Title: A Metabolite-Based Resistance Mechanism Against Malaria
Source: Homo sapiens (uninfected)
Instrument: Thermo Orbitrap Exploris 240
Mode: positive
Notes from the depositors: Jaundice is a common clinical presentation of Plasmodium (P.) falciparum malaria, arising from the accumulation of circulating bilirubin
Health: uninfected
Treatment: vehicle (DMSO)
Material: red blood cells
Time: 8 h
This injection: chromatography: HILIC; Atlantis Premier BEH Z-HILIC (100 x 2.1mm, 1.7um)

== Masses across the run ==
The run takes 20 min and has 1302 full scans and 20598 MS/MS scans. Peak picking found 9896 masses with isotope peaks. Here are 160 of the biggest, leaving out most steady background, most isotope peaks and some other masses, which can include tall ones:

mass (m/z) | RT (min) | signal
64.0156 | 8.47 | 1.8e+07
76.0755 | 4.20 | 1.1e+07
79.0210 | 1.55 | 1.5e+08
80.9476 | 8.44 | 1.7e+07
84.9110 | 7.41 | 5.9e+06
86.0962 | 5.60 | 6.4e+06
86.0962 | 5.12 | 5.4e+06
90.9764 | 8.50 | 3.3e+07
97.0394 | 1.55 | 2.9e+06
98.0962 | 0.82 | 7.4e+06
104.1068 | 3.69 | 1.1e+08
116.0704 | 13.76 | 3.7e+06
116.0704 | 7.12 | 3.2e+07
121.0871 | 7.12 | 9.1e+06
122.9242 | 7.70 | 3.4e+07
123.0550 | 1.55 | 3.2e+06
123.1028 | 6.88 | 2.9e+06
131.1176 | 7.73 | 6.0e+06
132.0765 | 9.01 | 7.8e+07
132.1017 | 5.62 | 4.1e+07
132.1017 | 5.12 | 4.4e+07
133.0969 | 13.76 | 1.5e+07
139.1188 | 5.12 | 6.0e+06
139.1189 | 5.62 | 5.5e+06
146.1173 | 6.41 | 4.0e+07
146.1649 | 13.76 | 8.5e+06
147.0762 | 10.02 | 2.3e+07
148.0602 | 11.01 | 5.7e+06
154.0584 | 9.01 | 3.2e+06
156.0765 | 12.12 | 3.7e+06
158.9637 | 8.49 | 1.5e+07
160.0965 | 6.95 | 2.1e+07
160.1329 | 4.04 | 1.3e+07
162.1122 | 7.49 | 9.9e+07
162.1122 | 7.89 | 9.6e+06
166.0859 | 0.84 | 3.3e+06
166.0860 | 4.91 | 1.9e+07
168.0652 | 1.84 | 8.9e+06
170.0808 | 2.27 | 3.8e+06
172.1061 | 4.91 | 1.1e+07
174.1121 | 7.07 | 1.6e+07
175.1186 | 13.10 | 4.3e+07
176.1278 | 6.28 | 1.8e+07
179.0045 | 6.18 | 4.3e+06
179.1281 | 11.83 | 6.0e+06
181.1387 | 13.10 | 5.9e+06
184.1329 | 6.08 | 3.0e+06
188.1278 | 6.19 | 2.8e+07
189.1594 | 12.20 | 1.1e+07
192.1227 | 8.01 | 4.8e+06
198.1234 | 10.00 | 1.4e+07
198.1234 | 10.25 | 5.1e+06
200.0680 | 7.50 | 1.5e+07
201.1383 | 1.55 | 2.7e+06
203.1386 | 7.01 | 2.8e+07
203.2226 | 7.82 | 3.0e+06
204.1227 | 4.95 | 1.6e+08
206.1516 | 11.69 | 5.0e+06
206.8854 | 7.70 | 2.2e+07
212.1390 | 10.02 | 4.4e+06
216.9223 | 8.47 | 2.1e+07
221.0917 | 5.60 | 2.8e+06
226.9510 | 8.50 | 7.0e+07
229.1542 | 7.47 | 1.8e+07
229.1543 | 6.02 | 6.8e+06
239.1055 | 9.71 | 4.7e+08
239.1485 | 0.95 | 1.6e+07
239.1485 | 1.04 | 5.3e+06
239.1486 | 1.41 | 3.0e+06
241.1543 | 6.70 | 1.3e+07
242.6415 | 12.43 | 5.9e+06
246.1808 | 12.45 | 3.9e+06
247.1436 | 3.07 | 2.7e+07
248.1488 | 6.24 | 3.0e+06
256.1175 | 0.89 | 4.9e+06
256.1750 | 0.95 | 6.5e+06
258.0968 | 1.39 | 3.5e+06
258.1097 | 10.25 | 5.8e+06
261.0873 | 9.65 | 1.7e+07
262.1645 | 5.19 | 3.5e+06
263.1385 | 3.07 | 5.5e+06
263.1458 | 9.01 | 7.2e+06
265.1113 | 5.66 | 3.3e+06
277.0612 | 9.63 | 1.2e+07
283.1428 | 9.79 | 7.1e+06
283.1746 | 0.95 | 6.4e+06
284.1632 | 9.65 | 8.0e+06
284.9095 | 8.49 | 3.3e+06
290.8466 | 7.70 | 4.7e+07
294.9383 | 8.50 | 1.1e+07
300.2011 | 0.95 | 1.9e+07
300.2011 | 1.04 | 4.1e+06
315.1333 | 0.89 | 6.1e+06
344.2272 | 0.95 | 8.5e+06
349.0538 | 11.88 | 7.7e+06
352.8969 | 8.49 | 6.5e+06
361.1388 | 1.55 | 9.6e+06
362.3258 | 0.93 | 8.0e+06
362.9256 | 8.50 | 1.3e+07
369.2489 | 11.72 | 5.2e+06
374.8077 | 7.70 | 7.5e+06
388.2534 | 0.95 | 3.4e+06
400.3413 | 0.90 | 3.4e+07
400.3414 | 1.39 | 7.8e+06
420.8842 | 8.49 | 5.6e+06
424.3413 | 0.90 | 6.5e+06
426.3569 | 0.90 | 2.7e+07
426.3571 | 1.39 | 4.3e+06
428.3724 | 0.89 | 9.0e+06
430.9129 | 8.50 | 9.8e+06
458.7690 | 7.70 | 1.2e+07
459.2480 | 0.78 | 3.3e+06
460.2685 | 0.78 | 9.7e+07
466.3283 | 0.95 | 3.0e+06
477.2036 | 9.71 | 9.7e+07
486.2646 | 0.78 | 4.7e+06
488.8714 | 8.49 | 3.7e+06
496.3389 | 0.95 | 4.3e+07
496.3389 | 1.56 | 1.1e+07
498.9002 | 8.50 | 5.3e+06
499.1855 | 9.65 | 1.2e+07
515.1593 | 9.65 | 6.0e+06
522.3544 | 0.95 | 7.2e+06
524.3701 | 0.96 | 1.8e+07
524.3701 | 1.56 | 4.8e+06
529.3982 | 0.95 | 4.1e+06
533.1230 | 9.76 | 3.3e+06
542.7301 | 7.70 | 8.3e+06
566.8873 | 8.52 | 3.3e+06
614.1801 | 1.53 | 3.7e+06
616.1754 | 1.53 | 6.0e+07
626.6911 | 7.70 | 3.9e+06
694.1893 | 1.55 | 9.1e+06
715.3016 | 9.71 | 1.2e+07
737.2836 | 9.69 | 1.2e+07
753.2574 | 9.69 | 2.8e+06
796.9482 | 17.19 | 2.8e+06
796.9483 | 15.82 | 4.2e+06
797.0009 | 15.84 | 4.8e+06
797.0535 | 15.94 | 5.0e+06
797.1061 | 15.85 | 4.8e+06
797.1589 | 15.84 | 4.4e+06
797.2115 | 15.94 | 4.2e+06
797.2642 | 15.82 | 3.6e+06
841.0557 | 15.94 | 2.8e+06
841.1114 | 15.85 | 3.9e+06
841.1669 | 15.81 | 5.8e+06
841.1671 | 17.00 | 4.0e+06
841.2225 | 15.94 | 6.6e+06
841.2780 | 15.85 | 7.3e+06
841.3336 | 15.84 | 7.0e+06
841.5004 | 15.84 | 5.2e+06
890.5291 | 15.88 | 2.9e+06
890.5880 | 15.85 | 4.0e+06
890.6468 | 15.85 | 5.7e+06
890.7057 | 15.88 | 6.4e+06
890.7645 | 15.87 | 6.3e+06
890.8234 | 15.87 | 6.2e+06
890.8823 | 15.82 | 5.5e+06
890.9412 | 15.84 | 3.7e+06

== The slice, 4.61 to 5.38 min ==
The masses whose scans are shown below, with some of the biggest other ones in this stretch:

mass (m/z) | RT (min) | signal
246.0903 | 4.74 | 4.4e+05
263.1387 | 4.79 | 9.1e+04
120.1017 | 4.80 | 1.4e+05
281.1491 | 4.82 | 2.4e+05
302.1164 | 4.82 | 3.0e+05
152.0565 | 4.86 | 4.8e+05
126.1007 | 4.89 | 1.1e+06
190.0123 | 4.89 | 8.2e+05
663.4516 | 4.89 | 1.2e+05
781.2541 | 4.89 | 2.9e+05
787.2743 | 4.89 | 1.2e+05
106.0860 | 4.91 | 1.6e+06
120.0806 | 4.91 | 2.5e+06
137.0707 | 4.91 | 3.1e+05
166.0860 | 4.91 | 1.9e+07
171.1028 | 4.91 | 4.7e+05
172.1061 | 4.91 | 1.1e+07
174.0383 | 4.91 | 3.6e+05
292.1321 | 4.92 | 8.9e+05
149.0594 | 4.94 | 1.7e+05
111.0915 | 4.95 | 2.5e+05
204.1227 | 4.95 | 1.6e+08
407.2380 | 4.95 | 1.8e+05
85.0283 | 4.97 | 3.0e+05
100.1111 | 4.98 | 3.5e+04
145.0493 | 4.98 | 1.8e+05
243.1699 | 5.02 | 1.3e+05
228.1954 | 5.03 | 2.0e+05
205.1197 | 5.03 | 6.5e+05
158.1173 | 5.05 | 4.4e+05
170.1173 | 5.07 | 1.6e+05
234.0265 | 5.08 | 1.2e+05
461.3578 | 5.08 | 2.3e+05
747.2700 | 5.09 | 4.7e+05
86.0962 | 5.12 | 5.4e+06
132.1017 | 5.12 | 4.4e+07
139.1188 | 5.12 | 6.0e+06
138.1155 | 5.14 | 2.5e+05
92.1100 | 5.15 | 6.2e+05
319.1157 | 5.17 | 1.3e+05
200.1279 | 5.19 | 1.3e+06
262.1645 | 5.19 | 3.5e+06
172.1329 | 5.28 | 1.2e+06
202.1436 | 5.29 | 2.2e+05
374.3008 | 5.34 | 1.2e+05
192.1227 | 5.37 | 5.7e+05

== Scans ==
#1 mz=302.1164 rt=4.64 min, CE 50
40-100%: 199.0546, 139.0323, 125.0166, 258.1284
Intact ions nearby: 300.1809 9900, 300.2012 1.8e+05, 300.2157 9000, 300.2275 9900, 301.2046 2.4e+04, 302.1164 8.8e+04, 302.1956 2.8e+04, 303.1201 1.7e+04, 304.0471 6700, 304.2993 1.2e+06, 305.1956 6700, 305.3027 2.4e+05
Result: Ion C12H20N3O4S+, likely [M+H]+ of C12H19N3O4S; structure open. (p = 0.70). Class: Carboxylic acids and derivatives. A better scan would help confirm this.
Possible structures for C12H19N3O4S [M+H]+ (probability): 0.14 COC(=O)CSc1ncc(CC(C(=O)[O-])[N+](C)(C)C)[nH]1 (in silico) | 0.86 other
Annotated peaks: 139.0323 C6H7N2S+ | 125.0166 C5H5N2S+

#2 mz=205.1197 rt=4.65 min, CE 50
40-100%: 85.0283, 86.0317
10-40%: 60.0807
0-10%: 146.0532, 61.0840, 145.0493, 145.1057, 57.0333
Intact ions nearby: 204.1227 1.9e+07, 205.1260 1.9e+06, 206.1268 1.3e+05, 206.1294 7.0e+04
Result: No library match. No formula scored well. Low-mass fragments fit 85.0283 C4H5O2+, 60.0807 C3H10N+. Possible markers: 85.0283 (the acylcarnitine marker). The spectrum may be mixed.

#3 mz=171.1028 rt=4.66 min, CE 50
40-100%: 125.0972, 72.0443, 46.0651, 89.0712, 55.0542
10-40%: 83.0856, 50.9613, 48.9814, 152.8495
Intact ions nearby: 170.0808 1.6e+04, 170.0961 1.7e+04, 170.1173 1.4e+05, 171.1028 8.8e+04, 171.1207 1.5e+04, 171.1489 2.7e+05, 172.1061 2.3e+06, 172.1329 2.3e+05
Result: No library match. No formula scored well. Neutral losses: CH2O2 to 125.0972. Low-mass fragments fit 83.0856 C6H11+, 55.0542 C4H7+. The spectrum may be mixed.

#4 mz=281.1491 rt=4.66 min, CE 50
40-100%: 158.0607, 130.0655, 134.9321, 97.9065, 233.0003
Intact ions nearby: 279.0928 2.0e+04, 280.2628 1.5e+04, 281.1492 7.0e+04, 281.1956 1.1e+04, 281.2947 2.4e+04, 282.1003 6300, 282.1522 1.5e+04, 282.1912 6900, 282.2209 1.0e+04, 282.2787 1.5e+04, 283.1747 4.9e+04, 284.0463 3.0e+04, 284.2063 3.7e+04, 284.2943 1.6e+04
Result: Tentative composition C14H21N2O4+. Another ion of the same compound would help confirm this. Some main peaks are unassigned, so the spectrum may be mixed.

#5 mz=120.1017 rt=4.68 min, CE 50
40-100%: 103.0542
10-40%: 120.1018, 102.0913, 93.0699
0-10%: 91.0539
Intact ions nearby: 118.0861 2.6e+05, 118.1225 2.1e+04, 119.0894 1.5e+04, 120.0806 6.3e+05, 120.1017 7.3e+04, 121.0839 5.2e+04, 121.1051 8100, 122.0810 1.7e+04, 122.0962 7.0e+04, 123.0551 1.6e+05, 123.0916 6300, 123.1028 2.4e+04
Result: Tentative composition C5H14NO2+. A better scan would help confirm this. The spectrum may be mixed.

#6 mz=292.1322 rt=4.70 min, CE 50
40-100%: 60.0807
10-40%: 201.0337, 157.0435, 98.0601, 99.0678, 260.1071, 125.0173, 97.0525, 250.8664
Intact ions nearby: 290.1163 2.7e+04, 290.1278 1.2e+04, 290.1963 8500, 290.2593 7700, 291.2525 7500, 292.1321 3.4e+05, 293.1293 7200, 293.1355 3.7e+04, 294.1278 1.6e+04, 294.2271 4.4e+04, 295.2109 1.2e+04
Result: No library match. Ranked ion formulas (unconfirmed): C19H18NO2+, score 0.30. Neutral losses: CH4O to 260.1071. Low-mass fragments fit 98.0601 C5H8NO+, 60.0807 C3H10N+.

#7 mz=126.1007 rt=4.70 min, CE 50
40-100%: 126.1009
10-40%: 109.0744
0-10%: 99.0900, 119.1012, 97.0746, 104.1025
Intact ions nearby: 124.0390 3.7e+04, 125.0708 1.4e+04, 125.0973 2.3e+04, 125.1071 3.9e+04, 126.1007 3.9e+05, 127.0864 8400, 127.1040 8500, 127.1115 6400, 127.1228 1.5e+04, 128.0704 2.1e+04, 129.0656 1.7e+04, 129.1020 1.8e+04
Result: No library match. No formula scored well. Neutral losses: NH3 to 109.0744, HCN to 99.0900.

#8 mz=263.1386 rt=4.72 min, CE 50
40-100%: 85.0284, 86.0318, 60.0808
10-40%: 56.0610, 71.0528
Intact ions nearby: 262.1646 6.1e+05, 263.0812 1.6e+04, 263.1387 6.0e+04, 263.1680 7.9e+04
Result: Tentative composition C14H19N2O3+. The spectrum may be mixed.

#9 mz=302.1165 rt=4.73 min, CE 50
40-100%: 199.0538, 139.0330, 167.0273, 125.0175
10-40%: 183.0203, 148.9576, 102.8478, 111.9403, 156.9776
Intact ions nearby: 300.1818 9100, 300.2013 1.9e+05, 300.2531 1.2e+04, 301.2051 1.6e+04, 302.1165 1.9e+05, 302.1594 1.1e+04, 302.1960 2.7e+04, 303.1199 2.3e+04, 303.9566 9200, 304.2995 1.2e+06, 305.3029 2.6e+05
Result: Ion C12H20N3O4S+, likely [M+H]+ of C12H19N3O4S; structure open. (p = 0.70). Class: Carboxylic acids and derivatives. A better scan would help confirm this.
Possible structures for C12H19N3O4S [M+H]+ (probability): 0.14 COC(=O)CSc1ncc(CC(C(=O)[O-])[N+](C)(C)C)[nH]1 (in silico) | 0.86 other
Annotated peaks: 199.0538 C8H11N2O2S+ | 167.0273 C7H7N2OS+ | 139.0330 C6H7N2S+ | 125.0175 C5H5N2S+

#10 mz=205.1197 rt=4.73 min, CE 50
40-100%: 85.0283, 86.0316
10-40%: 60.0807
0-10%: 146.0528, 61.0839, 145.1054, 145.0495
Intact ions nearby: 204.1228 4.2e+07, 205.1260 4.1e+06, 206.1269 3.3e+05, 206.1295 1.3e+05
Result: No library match. No formula scored well. Low-mass fragments fit 85.0283 C4H5O2+, 60.0807 C3H10N+. Possible markers: 85.0283 (the acylcarnitine marker). The spectrum may be mixed.

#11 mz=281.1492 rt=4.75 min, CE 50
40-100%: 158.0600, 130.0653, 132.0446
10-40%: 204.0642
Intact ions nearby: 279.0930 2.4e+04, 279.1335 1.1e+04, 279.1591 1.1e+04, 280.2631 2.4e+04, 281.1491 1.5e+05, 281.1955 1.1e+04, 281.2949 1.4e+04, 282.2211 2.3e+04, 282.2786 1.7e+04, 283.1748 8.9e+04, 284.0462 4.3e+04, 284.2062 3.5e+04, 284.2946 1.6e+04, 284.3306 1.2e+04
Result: Tentative composition C14H21N2O4+. Another ion of the same compound would help confirm this.

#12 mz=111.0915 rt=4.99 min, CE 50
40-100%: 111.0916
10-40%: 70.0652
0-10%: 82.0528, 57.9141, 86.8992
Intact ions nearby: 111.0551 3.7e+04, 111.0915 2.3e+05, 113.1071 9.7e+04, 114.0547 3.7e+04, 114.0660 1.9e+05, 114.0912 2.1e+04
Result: The ion is C6H11N2+. (p = 0.99).
Annotated peaks: 111.0916 C6H11N2+ precursor | 70.0652 C4H8N+ (C2H3N lost)

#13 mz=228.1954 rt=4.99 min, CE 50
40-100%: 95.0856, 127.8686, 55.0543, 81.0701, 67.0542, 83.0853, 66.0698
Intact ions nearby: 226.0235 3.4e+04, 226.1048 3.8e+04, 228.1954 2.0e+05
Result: The ion is C13H26NO2+. (p = 1.00).
Annotated peaks: 95.0856 C7H11+ | 83.0853 C6H11+ | 81.0701 C6H9+ | 67.0542 C5H7+ | 55.0543 C4H7+

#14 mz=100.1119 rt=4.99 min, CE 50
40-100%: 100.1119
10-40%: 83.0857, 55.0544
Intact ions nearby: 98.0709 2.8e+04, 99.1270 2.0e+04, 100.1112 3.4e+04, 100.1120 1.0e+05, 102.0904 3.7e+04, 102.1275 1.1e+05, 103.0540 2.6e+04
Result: The ion is C6H14N+. (p = 1.00).
Annotated peaks: 100.1119 C6H14N+ precursor | 83.0857 C6H11+ (NH3 lost) | 55.0544 C4H7+ (C2H7N lost)

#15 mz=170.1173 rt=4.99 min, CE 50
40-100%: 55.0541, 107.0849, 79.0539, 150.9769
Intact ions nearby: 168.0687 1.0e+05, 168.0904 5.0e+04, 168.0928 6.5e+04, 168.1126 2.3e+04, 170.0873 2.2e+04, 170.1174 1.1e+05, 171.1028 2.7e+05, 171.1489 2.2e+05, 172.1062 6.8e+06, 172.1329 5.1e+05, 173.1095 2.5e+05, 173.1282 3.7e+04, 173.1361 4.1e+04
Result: The ion is C9H16NO2+. (p = 1.00).
Annotated peaks: 107.0849 C8H11+ (CH5NO2 lost) | 79.0539 C6H7+ (C3H9NO2 lost) | 55.0541 C4H7+

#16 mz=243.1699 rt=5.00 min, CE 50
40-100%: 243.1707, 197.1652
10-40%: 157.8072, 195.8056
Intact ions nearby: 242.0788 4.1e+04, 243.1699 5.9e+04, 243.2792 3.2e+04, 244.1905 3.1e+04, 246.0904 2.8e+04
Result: The ion is C12H23N2O3+. (p = 0.96). Class: Carboxylic acids and derivatives.
Annotated peaks: 243.1707 C12H23N2O3+ precursor | 197.1652 C11H21N2O+ (CH2O2 lost)

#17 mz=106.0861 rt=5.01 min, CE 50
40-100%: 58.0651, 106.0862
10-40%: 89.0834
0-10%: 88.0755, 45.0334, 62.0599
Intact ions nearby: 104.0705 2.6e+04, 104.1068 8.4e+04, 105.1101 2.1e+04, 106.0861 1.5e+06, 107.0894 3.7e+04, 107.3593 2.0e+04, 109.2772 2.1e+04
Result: Ion C4H12NO2+, likely [M+H]+ of C4H11NO2; structure open. (p = 0.92).
Possible structures for C4H11NO2 [M+H]+ (probability): 0.49 2-hydroxy-N,N-dimethylethanamine oxide, C[N+](C)([O-])CCO | 0.51 other
Annotated peaks: 106.0862 C4H12NO2+ precursor | 88.0755 C4H10NO+ (H2O lost) | 58.0651 C3H8N+ (CH4O2 lost)

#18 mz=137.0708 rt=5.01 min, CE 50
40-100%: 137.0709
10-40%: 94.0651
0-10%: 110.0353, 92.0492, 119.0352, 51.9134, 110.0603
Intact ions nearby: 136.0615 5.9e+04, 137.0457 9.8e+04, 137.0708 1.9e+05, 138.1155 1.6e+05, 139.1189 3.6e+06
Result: The ion is C7H9N2O+. (p = 1.00).
Annotated peaks: 137.0709 C7H9N2O+ precursor | 110.0603 C6H8NO+ (HCN lost) | 94.0651 C6H8N+ (HNCO lost) | 92.0492 C6H6N+ (CH3NO lost)

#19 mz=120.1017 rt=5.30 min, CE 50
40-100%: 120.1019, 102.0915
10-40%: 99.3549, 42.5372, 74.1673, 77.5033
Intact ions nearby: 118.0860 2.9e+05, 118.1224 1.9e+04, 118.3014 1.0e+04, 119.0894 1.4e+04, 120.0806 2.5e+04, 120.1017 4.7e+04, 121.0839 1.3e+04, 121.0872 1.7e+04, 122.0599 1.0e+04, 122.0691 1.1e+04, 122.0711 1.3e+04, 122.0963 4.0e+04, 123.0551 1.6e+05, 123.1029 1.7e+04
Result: The ion is C5H14NO2+. A better scan would help confirm this.

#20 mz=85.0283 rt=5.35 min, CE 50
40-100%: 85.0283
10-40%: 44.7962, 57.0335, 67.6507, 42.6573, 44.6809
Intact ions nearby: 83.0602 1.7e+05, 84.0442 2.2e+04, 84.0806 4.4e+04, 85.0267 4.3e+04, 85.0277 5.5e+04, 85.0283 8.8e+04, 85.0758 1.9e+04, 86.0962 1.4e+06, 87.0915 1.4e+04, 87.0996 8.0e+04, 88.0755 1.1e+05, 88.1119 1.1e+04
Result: The ion is C4H5O2+. A better scan would help confirm this. The spectrum may be mixed.

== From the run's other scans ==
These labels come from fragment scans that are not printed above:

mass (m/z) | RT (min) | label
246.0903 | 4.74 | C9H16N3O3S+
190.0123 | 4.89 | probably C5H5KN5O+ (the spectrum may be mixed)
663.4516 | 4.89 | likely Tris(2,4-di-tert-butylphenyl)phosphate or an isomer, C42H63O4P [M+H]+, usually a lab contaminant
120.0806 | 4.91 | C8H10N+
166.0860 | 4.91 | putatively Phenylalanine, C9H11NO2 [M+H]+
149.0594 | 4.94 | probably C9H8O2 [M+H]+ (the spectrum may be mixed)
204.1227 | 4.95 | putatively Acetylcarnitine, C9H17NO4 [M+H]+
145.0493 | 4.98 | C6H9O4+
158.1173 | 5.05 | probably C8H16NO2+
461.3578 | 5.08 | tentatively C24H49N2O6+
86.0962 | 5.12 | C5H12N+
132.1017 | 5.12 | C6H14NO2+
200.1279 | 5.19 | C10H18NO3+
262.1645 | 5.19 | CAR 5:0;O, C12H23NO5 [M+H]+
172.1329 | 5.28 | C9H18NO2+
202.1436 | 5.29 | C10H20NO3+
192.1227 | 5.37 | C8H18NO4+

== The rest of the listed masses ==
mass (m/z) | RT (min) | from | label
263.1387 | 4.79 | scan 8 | tentatively C14H19N2O3+ (the spectrum may be mixed)
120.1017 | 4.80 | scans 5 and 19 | tentatively C5H14NO2+ (the spectrum may be mixed)
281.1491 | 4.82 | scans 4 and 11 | tentatively C14H21N2O4+ (the spectrum may be mixed)
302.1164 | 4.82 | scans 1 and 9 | probably C12H19N3O4S [M+H]+
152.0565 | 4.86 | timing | probably [M+H]+ of the molecule that gives 190.0123 (C5H5N5O)
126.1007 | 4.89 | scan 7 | not assigned
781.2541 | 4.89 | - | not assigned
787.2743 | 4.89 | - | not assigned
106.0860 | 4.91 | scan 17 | probably C4H11NO2 [M+H]+
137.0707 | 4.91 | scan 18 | C7H9N2O+
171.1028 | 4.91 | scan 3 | not assigned
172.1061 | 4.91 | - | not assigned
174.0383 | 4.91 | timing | probably [M+Na]+ of the molecule that gives 190.0123 (C5H5N5O)
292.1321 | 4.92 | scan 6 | not assigned
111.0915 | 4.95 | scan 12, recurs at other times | C6H11N2+ (perhaps background, or a peak's tail)
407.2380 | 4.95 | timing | probably [2M+H]+ of the molecule that gives 204.1227 (putatively Acetylcarnitine)
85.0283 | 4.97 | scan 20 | probably C4H5O2+ (the spectrum may be mixed)
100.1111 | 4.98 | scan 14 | C6H14N+
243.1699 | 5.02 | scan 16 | C12H23N2O3+
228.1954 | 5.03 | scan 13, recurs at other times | C13H26NO2+ (perhaps background, or a peak's tail)
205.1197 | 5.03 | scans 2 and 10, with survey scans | probably an isotope peak of 204.1227
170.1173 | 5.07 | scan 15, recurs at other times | C9H16NO2+ (perhaps background, or a peak's tail)
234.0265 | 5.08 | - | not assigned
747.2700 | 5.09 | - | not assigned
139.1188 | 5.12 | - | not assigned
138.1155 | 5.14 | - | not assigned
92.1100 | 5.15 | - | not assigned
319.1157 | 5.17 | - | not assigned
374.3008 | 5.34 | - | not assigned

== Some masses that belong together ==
- At 4.89 min, 3 masses probably come from one molecule, C5H5N5O: 190.0123 [M+K]+, 152.0565 [M+H]+ and 174.0383 [M+Na]+.
- At 4.95 min, 2 masses probably come from one molecule, putatively Acetylcarnitine (C9H17NO4): 204.1227 [M+H]+ and 407.2380 [2M+H]+.